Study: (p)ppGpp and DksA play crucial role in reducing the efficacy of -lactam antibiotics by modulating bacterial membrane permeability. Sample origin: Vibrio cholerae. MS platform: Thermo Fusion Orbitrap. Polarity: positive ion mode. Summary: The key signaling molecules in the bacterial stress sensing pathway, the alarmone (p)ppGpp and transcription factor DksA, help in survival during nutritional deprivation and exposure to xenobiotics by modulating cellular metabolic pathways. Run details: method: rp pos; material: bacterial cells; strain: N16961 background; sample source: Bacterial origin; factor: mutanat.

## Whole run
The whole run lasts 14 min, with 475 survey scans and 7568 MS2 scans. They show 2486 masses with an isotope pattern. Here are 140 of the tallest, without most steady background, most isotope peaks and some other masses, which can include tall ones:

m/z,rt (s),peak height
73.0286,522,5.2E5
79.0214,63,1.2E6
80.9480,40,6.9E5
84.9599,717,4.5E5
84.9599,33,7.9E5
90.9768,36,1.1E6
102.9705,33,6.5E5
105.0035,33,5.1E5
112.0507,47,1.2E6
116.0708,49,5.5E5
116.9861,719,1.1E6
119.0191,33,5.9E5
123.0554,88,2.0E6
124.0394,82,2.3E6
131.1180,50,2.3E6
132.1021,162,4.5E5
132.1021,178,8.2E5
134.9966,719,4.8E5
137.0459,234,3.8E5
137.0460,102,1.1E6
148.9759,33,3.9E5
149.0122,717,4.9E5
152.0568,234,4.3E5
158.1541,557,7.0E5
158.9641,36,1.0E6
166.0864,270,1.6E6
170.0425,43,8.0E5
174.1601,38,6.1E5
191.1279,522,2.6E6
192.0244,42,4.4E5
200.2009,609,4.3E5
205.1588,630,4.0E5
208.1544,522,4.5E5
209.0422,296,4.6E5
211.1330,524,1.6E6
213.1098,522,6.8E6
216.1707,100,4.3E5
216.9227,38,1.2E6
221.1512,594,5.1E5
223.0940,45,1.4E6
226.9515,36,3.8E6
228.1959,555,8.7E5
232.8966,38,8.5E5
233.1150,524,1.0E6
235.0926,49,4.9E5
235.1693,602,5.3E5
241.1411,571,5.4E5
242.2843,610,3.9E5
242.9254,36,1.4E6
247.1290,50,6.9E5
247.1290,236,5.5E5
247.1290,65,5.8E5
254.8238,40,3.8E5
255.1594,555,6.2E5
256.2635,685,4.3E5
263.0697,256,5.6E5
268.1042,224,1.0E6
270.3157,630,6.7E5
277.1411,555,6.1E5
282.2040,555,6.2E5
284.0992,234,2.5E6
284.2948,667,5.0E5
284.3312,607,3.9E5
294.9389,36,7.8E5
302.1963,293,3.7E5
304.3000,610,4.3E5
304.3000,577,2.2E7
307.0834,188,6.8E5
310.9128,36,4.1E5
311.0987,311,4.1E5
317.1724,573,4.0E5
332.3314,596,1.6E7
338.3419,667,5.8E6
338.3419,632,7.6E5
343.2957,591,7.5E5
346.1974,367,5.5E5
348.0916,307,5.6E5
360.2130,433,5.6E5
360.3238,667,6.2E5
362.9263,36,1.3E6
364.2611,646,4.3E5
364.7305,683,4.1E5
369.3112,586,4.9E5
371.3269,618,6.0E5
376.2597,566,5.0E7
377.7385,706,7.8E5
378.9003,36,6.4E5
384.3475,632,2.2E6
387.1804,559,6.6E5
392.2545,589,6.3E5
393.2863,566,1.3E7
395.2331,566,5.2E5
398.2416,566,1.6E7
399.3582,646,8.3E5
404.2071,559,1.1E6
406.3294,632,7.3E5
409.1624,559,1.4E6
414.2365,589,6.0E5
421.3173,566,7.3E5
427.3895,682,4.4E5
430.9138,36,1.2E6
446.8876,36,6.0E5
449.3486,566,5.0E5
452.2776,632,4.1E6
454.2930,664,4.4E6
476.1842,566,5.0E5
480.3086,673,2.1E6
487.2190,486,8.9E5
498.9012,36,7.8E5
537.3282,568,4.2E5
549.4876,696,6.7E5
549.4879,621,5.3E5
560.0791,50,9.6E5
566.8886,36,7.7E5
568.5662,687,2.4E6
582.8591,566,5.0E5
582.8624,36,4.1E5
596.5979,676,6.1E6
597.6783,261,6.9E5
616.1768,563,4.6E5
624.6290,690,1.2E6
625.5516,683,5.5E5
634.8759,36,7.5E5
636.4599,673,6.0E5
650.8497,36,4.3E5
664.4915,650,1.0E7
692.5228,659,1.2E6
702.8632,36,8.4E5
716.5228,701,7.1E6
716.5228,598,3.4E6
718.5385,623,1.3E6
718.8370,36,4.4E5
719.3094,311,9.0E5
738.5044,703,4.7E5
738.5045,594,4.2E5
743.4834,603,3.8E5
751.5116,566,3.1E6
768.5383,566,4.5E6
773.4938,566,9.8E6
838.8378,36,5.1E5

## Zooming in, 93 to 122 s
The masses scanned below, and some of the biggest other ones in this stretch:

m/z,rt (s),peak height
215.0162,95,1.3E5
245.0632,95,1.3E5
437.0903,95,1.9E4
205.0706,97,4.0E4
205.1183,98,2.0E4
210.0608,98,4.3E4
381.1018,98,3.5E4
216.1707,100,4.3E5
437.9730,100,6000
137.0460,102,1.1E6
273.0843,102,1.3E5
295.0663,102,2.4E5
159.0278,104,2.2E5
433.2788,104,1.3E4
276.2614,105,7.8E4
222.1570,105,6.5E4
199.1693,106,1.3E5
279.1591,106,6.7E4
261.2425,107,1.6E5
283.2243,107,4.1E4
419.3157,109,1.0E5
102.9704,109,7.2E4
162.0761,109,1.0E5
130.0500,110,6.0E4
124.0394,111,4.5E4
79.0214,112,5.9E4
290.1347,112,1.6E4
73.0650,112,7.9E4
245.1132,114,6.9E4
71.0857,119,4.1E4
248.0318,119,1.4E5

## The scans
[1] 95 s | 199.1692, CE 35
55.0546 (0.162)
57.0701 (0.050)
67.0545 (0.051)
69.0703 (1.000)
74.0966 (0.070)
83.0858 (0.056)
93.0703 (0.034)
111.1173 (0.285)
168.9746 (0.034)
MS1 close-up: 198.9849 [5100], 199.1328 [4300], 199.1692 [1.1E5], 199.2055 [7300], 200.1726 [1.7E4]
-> Likely formula C12H22O2 ([M+H]+, ion C12H23O2+).
Peaks:
111.1173: C8H15+ (loss of C4H8O2)
83.0858: C6H11+
69.0703: C5H9+
67.0545: C5H7+
57.0701: C4H9+
55.0546: C4H7+

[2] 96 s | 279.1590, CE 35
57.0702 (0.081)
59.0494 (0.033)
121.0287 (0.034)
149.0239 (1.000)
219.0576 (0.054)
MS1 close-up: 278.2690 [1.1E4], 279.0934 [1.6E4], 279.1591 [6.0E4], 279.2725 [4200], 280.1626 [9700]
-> [M+H]+ of C16H22O4; probably Dibutyl phthalate, CCCCOC(=O)c1ccccc1C(=O)OCCCC or a near isomer.
Peaks:
149.0239: C8H5O3+
57.0702: C4H9+

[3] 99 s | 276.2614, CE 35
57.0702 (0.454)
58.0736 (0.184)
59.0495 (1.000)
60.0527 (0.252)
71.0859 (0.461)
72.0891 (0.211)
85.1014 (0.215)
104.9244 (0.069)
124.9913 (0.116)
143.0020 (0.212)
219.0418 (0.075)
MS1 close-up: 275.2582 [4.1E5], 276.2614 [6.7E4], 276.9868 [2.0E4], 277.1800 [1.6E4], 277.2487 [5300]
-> Likely formula C16H34O3 ([M+H]+, ion C16H35O3+). What was isolated is the M+1 isotope of that ion.

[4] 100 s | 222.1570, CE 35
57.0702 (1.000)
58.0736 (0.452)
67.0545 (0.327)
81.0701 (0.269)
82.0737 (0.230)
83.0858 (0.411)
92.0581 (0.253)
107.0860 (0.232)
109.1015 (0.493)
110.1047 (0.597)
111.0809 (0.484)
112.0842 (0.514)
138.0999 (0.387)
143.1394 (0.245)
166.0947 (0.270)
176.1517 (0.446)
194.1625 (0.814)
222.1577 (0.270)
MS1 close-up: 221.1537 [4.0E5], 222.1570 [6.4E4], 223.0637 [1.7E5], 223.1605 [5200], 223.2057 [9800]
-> The ion is C14H21O2+. What was isolated is the M+1 isotope of that ion.

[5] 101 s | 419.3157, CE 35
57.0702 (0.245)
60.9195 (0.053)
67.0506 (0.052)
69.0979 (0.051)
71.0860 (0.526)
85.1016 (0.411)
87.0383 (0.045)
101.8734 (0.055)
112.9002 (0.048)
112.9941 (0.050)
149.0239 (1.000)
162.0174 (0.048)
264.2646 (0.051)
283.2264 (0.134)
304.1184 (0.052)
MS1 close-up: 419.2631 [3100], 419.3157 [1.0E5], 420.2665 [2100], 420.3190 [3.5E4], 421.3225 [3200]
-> Formula candidates: C26H43O4+, score 0.79. Top candidate: [M+H]+ of C26H42O4. Under C26H43O4+: peaks explained: 149.0239 C8H5O3+, 85.1016 C6H13+, 71.0860 C5H11+, 57.0702 C4H9+.

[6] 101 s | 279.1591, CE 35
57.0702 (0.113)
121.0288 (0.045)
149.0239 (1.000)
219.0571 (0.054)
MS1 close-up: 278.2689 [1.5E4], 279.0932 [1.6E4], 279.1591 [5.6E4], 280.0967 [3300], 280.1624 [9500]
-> [M+H]+ of C16H22O4; probably Dibutyl phthalate, CCCCOC(=O)c1ccccc1C(=O)OCCCC or a near isomer. Likely class: Benzene and substituted derivatives.
Peaks:
149.0239: C8H5O3+
121.0288: C7H5O2+
57.0702: C4H9+

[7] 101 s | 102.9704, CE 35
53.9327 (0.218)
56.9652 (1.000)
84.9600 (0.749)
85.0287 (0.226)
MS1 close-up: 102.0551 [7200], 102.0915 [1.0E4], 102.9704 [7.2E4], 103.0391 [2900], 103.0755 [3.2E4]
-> Likely inorganic or metal-containing ion.

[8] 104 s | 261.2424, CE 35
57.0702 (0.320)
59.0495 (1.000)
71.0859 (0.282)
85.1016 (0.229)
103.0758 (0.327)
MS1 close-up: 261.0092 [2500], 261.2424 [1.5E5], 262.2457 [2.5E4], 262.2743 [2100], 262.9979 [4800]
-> Likely formula C15H32O3 ([M+H]+, ion C15H33O3+). Likely class: Organooxygen compounds.
Peaks:
103.0758: C5H11O2+
85.1016: C6H13+
71.0859: C5H11+
59.0495: C3H7O+
57.0702: C4H9+
Chance of each structure for C15H32O3 [M+H]+:
1-[2-(2-methoxyethoxy)ethoxy]decane, CCCCCCCCCCOCCOCCOC, p=0.45
other, p=0.55

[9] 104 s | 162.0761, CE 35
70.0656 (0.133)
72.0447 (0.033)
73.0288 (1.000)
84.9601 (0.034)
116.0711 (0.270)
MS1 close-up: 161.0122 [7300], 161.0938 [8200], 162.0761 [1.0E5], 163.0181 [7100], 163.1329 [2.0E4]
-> The ion is C6H12NO4+.
Peaks:
116.0711: C5H10NO2+ (loss of CH2O2)
73.0288: C3H5O2+ (loss of C3H7NO2)
70.0656: C4H8N+ (loss of C2H4O4)

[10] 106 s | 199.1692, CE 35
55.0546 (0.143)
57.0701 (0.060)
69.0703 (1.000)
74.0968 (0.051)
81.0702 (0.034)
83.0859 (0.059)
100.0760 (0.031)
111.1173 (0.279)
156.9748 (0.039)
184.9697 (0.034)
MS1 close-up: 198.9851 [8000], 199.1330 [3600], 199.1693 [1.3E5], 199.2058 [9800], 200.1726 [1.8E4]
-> The ion is C12H23O2+.
Peaks:
111.1173: C8H15+ (loss of C4H8O2)
83.0859: C6H11+
69.0703: C5H9+
57.0701: C4H9+
55.0546: C4H7+

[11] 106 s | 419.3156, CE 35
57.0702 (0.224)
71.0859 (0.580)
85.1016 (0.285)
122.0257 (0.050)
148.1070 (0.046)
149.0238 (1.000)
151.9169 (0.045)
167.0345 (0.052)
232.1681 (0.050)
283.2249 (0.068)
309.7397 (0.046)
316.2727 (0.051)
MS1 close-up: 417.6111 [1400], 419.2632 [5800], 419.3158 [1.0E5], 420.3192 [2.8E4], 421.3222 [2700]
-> Ion C26H43O4+; neutral C26H42O4, RDBE 6; structure open.
Peaks:
167.0345: C8H7O4+
149.0238: C8H5O3+
85.1016: C6H13+
71.0859: C5H11+
57.0702: C4H9+

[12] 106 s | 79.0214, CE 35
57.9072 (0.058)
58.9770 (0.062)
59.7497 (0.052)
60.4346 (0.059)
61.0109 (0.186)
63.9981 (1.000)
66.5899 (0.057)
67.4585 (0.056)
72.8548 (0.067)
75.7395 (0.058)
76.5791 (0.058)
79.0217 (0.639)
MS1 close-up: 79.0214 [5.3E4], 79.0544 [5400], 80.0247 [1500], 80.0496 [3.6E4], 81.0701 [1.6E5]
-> The ion is C2H7OS+.
Peaks:
79.0217: C2H7OS+ precursor
61.0109: C2H5S+ (loss of H2O)
Chance of each structure for C2H6OS [M+H]+:
Dimethyl sulfoxide, C[S+](C)[O-], p=0.07
2-Mercaptoethanol, OCCS, p=0.03
other, p=0.90

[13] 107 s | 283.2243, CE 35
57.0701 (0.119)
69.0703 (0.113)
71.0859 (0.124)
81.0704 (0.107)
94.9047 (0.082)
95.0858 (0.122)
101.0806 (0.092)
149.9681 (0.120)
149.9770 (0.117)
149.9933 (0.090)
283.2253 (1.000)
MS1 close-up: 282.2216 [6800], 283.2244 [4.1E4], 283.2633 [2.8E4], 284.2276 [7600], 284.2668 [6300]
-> Likely formula C15H32O3 ([M+Na]+, ion C15H32NaO3+). This ion alone may not settle the call.
Peaks:
283.2253: C15H32NaO3+ precursor
95.0858: C7H11+
81.0704: C6H9+
71.0859: C5H11+
69.0703: C5H9+
57.0701: C4H9+

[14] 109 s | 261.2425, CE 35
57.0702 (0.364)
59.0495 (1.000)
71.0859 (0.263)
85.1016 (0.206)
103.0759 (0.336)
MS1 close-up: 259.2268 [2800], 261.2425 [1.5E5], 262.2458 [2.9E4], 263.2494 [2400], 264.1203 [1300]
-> Likely formula C15H32O3 ([M+H]+, ion C15H33O3+).
Peaks:
103.0759: C5H11O2+
85.1016: C6H13+
71.0859: C5H11+
59.0495: C3H7O+
57.0702: C4H9+
Chance of each structure for C15H32O3 [M+H]+:
1-[2-(2-methoxyethoxy)ethoxy]decane, CCCCCCCCCCOCCOCCOC, p=0.45
other, p=0.55

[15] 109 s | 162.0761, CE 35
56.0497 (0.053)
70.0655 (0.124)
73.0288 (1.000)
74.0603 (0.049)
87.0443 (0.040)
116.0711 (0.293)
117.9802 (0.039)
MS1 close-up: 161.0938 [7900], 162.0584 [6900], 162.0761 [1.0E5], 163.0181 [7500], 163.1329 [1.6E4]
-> The ion is C6H12NO4+.
Peaks:
116.0711: C5H10NO2+ (loss of CH2O2)
74.0603: C3H8NO+ (loss of C3H4O3)
73.0288: C3H5O2+ (loss of C3H7NO2)
70.0655: C4H8N+ (loss of C2H4O4)
56.0497: C3H6N+

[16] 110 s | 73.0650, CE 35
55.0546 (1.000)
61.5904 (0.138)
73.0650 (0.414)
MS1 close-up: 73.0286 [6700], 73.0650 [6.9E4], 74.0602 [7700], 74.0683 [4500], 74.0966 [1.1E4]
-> The ion is C4H9O+. A better scan would help confirm this.
Peaks:
73.0650: C4H9O+ precursor
55.0546: C4H7+ (loss of H2O)
Chance of each structure for C4H8O [M+H]+:
2-methylpropanal, CC(C)C=O, p=0.13
Butanone, CCC(C)=O, p=0.07
Butanal, CCCC=O, p=0.04
other, p=0.76

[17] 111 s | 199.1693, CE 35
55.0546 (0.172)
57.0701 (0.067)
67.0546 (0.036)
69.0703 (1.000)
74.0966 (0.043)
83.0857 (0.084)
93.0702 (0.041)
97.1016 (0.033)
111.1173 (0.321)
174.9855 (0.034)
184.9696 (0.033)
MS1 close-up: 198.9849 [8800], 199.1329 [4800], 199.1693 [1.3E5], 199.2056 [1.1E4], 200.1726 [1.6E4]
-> The ion is C12H23O2+.
Peaks:
111.1173: C8H15+ (loss of C4H8O2)
93.0702: C7H9+
83.0857: C6H11+
69.0703: C5H9+
57.0701: C4H9+
55.0546: C4H7+

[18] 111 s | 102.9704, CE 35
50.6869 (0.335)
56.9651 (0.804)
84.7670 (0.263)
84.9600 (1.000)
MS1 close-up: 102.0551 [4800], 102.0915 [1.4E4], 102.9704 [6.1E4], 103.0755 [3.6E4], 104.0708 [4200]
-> Likely inorganic or metal-containing ion.

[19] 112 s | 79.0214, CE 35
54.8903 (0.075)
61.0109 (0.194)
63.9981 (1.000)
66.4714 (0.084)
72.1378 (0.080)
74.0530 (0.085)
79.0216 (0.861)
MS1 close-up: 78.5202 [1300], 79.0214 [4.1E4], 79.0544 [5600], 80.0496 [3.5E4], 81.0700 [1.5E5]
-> Tentatively Dimethyl sulfoxide, C[S+](C)[O-] or a related isomer (C2H6OS, [M+H]+).
Peaks:
79.0216: C2H7OS+ precursor
61.0109: C2H5S+ (loss of H2O)
Chance of each structure for C2H6OS [M+H]+:
Dimethyl sulfoxide, C[S+](C)[O-], p=0.48
2-Mercaptoethanol, OCCS, p=0.15
1-sulfanylethanol, CC(O)S, p=0.06
other, p=0.31

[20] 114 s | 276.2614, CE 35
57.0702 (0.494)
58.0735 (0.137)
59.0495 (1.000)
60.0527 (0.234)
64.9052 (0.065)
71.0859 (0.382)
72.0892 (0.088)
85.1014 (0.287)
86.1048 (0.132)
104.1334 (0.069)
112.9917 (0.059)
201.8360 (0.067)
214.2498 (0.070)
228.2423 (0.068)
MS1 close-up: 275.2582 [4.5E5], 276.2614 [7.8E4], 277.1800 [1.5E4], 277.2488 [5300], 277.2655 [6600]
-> Likely formula C16H34O3 ([M+H]+, ion C16H35O3+). What was isolated is the M+1 isotope of that ion.

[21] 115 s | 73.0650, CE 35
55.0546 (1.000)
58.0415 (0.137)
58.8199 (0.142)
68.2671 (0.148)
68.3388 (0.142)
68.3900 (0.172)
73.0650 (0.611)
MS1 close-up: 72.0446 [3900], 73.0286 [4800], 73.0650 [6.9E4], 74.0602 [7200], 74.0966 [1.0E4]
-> Likely formula C4H8O ([M+H]+, ion C4H9O+). Likely class: Organooxygen compounds.
Peaks:
73.0650: C4H9O+ precursor
55.0546: C4H7+ (loss of H2O)
Chance of each structure for C4H8O [M+H]+:
Butanone, CCC(C)=O, p=0.47
2-methylpropanal, CC(C)C=O, p=0.11
other, p=0.42

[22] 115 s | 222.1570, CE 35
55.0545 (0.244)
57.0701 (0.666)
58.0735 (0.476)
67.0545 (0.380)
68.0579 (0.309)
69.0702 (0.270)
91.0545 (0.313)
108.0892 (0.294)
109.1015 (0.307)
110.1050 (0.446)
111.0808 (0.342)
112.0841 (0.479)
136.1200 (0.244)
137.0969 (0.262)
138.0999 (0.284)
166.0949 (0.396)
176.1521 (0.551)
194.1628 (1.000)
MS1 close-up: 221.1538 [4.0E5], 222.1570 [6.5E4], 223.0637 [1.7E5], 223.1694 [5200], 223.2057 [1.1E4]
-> The ion is C14H21O2+. What was isolated is the M+1 isotope of that ion.

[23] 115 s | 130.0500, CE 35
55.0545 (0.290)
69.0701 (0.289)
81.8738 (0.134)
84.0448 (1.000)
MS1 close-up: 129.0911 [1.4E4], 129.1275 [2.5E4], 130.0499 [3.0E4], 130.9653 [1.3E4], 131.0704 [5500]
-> Likely formula C5H7NO3 ([M+H]+, ion C5H8NO3+).
Peaks:
84.0448: C4H6NO+ (loss of CH2O2)
55.0545: C4H7+ (loss of CHNO3)
Chance of each structure for C5H7NO3 [M+H]+:
Pyroglutamic acid, O=C1CCC(C(=O)O)N1, p=0.11
other, p=0.89

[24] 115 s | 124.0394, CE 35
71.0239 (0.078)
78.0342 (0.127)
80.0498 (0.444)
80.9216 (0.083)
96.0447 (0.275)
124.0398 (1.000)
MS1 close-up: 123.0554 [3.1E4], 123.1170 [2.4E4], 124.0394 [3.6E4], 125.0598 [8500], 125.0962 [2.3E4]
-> Tentatively nicotinic acid, O=C(O)c1cccnc1 or a related isomer (C6H5NO2, [M+H]+).
Peaks:
124.0398: C6H6NO2+ precursor
96.0447: C5H6NO+ (loss of CO)
80.0498: C5H6N+ (loss of CO2)
78.0342: C5H4N+ (loss of CH2O2)
Chance of each structure for C6H5NO2 [M+H]+:
nicotinic acid, O=C(O)c1cccnc1, p=0.48
Isonicotinic acid, O=C(O)c1ccncc1, p=0.20
other, p=0.32

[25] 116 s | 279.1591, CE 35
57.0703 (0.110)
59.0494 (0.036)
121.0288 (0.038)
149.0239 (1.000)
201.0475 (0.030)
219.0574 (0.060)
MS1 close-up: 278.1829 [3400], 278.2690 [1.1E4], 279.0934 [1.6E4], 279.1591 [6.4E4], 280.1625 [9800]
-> [M+H]+ of C16H22O4; probably Dibutyl phthalate, CCCCOC(=O)c1ccccc1C(=O)OCCCC or a near isomer. Likely class: Benzene and substituted derivatives.
Peaks:
149.0239: C8H5O3+
57.0703: C4H9+

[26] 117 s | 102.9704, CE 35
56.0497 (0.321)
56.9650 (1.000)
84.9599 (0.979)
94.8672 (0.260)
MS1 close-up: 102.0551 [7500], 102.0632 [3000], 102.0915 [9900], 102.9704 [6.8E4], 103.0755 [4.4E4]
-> Likely inorganic or metal-containing ion. A better scan would help confirm this.

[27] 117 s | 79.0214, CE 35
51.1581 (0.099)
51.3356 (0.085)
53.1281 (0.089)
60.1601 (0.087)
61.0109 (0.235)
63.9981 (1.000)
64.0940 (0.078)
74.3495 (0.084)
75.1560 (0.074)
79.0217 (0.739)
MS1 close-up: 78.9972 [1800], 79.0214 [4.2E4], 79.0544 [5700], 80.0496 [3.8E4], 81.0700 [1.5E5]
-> [M+H]+ of C2H6OS; probably Dimethyl sulfoxide, C[S+](C)[O-] or a near isomer. Likely class: Sulfoxides.
Peaks:
79.0217: C2H7OS+ precursor
61.0109: C2H5S+ (loss of H2O)
Chance of each structure for C2H6OS [M+H]+:
Dimethyl sulfoxide, C[S+](C)[O-], p=0.39
2-Mercaptoethanol, OCCS, p=0.13
other, p=0.48

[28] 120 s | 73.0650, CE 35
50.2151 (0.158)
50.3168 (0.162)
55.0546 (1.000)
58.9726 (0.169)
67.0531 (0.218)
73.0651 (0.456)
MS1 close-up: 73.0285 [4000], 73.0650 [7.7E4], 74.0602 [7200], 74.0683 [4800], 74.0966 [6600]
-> Best ion formula, uncertain: C4H9O+.
Peaks:
73.0651: C4H9O+ precursor
55.0546: C4H7+ (loss of H2O)
Chance of each structure for C4H8O [M+H]+:
2-methylpropanal, CC(C)C=O, p=0.14
Butanone, CCC(C)=O, p=0.08
Butanal, CCCC=O, p=0.03
other, p=0.75

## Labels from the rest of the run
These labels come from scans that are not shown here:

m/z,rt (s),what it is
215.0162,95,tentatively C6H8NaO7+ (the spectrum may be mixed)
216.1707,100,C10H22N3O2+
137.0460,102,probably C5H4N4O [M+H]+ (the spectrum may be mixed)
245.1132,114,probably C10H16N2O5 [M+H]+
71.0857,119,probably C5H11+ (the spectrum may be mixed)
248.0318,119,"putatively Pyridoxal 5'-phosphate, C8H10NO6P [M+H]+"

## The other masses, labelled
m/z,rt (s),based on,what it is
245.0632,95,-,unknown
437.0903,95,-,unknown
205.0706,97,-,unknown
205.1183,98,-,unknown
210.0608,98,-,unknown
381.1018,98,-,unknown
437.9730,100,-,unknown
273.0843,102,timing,probably [2M+H]+ of the molecule that gives 137.0460 (C5H4N4O)
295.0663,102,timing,probably [2M+Na]+ of the molecule that gives 137.0460 (C5H4N4O)
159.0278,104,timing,probably [M+Na]+ of the molecule that gives 137.0460 (C5H4N4O)
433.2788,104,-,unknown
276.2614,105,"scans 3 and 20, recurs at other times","perhaps an isotope peak of C16H35O3+ (perhaps background, or a peak's tail)"
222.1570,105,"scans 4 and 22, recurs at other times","perhaps an isotope peak of C14H21O2+ (perhaps background, or a peak's tail)"
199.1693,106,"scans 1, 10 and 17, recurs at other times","probably C12H22O2 [M+H]+ (perhaps background, or a peak's tail)"
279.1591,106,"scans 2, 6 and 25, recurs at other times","likely Dibutyl phthalate or an isomer, C16H22O4 [M+H]+, usually a lab contaminant (perhaps background, or a peak's tail)"
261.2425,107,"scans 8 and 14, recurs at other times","probably C15H32O3 [M+H]+ (perhaps background, or a peak's tail)"
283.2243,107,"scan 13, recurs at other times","probably C15H32O3 [M+Na]+ (perhaps background, or a peak's tail)"
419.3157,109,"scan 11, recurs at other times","C26H43O4+ (perhaps background, or a peak's tail)"
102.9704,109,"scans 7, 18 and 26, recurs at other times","probably an inorganic or metal-containing ion (perhaps background, or a peak's tail)"
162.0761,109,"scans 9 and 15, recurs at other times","C6H12NO4+ (perhaps background, or a peak's tail)"
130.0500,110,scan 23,probably C5H7NO3 [M+H]+
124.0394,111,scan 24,"tentatively nicotinic acid or an isomer, C6H5NO2 [M+H]+"
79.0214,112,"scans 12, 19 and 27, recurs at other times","likely Dimethyl sulfoxide or an isomer, C2H6OS [M+H]+, usually a lab contaminant (perhaps background, or a peak's tail)"
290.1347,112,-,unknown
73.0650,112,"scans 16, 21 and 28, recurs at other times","probably C4H8O [M+H]+ (perhaps background, or a peak's tail)"

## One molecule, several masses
- At 102 s, 4 masses probably come from one molecule, C5H4N4O: 137.0460 [M+H]+, 159.0278 [M+Na]+, 273.0843 [2M+H]+ and 295.0663 [2M+Na]+.